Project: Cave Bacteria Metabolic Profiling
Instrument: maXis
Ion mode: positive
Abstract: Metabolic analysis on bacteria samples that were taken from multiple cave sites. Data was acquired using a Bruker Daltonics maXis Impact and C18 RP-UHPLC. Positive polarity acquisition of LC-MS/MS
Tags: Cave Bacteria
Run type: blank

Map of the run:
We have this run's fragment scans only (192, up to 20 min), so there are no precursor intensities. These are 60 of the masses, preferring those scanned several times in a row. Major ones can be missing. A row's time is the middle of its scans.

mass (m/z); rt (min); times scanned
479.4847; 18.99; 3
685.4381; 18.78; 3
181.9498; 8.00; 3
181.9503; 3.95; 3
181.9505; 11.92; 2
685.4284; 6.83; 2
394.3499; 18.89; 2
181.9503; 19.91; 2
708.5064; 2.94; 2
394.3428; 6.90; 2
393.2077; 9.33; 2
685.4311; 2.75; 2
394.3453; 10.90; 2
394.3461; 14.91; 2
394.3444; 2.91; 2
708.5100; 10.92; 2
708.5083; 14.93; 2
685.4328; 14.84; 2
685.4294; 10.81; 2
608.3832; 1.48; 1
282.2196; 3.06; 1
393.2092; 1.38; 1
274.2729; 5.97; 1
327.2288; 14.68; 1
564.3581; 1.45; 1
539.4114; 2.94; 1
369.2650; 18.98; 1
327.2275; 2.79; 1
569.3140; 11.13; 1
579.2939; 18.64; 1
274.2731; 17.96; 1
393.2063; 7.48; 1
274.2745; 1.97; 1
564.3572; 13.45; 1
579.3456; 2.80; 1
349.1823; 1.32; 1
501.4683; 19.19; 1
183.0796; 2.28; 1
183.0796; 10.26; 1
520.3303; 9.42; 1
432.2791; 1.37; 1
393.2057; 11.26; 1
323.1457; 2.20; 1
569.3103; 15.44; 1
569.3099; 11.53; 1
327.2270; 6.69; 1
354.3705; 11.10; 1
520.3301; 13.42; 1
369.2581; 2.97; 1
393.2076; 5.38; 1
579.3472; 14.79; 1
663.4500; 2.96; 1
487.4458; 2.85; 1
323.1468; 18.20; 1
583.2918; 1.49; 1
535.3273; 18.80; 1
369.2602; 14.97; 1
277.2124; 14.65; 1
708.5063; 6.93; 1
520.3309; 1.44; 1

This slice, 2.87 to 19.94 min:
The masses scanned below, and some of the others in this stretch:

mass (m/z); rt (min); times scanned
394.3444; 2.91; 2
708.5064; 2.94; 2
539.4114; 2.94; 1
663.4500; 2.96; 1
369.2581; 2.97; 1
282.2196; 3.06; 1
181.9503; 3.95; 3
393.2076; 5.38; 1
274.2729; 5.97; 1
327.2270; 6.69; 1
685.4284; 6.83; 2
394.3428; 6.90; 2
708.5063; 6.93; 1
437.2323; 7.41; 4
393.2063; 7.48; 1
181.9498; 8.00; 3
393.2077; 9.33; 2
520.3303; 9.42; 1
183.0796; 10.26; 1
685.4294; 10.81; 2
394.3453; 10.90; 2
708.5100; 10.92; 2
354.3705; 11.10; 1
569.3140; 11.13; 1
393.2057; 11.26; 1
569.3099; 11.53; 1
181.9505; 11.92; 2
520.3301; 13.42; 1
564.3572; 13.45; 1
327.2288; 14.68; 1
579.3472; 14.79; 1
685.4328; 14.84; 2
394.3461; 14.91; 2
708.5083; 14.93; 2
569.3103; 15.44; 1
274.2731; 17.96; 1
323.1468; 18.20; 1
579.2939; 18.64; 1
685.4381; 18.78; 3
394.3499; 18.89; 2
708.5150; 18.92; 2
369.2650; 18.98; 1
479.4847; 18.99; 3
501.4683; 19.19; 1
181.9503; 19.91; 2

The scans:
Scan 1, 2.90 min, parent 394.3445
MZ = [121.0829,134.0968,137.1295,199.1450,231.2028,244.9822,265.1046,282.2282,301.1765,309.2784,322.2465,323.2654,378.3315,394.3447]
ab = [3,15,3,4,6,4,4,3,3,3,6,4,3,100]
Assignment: Ion formula probably C28H44N+. This scan alone may not settle the call.

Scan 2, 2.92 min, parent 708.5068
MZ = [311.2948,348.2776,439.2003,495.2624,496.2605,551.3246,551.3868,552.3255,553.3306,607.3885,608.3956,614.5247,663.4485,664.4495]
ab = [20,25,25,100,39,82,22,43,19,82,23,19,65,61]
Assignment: Neutral losses: C2H7N to 663.4485.

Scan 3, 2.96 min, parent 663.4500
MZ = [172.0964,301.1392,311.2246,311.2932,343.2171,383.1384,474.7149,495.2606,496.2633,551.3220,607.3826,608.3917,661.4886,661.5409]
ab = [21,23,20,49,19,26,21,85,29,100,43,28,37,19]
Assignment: Ion formula probably C42H64O4P+. Some main peaks are unassigned, so the spectrum may be mixed.

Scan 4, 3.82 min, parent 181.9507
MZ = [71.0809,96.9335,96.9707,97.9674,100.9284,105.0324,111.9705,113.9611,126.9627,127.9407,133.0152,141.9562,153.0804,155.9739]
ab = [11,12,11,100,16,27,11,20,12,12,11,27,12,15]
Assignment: Likely inorganic or metal-containing ion. This scan alone may not settle the call.

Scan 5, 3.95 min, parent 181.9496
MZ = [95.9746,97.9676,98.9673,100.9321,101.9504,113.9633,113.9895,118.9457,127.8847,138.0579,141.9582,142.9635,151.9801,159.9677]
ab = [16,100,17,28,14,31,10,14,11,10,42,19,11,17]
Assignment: Likely inorganic or metal-containing ion.

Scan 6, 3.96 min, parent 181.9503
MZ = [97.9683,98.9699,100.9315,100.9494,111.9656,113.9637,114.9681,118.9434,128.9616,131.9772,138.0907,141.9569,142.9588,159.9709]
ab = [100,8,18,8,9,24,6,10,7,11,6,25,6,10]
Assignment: Likely inorganic or metal-containing ion.

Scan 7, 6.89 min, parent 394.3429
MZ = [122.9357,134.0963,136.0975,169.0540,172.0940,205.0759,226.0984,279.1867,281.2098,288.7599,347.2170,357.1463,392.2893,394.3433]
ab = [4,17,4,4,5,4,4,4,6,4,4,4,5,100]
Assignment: Ion formula probably C28H44N+. This scan alone may not settle the call.

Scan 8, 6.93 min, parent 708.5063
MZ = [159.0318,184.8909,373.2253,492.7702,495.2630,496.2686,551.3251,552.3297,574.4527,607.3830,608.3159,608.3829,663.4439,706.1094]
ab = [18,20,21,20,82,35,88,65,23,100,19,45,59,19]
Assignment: Neutral losses: C2H7N to 663.4439. Tentative formulas, best first: C40H70NO9+ 0.10.

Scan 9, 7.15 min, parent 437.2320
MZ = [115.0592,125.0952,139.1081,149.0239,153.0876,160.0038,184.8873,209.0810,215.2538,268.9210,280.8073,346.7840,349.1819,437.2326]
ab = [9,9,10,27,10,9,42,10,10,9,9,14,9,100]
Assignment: Not annotated.

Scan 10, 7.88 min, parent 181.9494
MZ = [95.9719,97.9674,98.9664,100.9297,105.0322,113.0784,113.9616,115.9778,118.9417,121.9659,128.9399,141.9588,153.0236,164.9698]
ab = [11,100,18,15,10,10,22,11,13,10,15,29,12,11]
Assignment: Likely inorganic or metal-containing ion.

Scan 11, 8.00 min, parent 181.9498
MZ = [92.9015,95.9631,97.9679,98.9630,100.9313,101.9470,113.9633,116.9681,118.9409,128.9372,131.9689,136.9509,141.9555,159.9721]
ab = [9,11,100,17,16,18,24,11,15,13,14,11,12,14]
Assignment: Likely inorganic or metal-containing ion. This scan alone may not settle the call.

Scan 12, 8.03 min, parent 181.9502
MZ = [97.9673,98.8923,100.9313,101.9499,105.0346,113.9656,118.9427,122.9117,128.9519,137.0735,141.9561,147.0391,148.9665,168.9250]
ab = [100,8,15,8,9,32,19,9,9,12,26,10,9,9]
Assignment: Likely inorganic or metal-containing ion. This scan alone may not settle the call.

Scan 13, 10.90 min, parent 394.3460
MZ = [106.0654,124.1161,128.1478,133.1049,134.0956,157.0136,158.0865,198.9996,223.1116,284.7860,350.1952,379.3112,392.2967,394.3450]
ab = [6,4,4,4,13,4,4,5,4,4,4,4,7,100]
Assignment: Ion formula probably C28H44N+. This scan alone may not settle the call.

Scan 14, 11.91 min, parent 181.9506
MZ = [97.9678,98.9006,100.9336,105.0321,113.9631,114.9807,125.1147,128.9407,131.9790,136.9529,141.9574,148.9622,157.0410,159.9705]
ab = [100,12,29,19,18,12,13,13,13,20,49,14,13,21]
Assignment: Likely inorganic or metal-containing ion. This scan alone may not settle the call.

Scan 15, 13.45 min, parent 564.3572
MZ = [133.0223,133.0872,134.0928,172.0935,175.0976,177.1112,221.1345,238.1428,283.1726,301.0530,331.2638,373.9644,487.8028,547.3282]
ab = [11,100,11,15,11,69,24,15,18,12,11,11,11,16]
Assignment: [M+NH4]+ of C24H50O13, probably dodecaethylene glycol, OCCOCCOCCOCCOCCOCCOCCOCCOCCOCCOCCOCCO.
Fragment ions: 547.3282 = C24H51O13+ (NH3 lost); 238.1428 = C13H20NO3+; 221.1345 = C17H17+; 177.1112 = C8H17O4+; 175.0976 = C8H15O4+; 133.0872 = C6H13O3+
Structure candidates for C24H50O13 [M+NH4]+, most likely first: 83% dodecaethylene glycol, OCCOCCOCCOCCOCCOCCOCCOCCOCCOCCOCCOCCO; 17% none of these

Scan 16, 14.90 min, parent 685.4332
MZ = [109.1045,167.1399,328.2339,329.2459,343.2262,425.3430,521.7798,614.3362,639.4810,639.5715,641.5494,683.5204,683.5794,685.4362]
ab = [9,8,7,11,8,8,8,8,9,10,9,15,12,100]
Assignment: Ion formula probably C42H63NaO4P+. This ion alone may not settle the call.

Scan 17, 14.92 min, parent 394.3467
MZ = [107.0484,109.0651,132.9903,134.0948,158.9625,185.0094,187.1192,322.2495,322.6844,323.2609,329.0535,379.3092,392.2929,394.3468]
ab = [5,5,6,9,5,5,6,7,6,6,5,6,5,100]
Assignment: Ion formula probably C28H44N+. This scan alone may not settle the call.

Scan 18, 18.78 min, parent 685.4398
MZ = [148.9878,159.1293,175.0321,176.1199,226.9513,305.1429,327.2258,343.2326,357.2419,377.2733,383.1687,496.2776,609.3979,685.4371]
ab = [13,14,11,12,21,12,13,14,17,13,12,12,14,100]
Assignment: Ion formula probably C42H63NaO4P+. This ion alone may not settle the call.

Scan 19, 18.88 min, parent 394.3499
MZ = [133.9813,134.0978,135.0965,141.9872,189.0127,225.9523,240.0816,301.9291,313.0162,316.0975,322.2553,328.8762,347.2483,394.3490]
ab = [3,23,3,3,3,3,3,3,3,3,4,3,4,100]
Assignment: Ion formula probably C28H44N+. This scan alone may not settle the call.

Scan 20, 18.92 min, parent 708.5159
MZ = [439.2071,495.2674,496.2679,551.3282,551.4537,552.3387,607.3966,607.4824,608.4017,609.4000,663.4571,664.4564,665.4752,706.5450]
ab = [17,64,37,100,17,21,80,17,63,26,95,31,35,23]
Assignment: Neutral losses: C2H7N to 663.4571. Tentative formulas, best first: C37H75NO9P+ 0.26.

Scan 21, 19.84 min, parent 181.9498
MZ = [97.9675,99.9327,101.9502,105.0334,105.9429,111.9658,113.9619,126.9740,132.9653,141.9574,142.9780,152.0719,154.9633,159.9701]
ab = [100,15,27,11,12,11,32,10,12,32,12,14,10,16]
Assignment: Likely inorganic or metal-containing ion. This scan alone may not settle the call.

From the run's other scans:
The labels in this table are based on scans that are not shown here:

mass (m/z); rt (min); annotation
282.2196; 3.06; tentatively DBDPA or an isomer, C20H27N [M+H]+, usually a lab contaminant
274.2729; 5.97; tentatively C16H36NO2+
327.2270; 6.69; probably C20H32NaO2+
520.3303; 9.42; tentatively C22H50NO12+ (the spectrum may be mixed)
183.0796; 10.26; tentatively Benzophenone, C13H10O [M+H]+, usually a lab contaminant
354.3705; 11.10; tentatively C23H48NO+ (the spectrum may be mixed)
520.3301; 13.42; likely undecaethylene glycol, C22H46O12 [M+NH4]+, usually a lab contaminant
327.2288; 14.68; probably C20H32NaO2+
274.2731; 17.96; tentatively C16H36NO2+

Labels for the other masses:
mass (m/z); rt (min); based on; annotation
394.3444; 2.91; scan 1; tentatively C28H44N+
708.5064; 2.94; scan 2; not assigned
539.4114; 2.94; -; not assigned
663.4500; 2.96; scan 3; tentatively C42H64O4P+ (the spectrum may be mixed)
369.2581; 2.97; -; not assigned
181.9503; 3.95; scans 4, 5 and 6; probably an inorganic or metal-containing ion
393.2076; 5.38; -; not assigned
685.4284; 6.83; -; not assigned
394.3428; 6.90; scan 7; tentatively C28H44N+
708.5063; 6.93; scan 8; not assigned
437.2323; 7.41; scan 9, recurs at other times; not assigned (perhaps background, or a peak's tail)
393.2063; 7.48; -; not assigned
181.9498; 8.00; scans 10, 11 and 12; probably an inorganic or metal-containing ion
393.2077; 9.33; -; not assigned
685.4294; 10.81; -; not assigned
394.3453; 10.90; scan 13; tentatively C28H44N+
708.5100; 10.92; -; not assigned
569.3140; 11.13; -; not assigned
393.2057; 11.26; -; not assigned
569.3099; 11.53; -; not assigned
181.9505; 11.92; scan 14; probably an inorganic or metal-containing ion
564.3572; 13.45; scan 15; likely dodecaethylene glycol, C24H50O13 [M+NH4]+, usually a lab contaminant
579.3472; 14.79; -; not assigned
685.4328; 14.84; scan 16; tentatively C42H63NaO4P+
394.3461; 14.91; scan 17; tentatively C28H44N+
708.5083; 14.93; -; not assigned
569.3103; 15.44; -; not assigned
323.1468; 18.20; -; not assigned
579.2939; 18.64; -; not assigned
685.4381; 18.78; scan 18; tentatively C42H63NaO4P+
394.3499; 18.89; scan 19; tentatively C28H44N+
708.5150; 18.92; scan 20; not assigned
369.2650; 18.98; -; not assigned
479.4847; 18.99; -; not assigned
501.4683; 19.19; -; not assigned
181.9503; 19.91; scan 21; probably an inorganic or metal-containing ion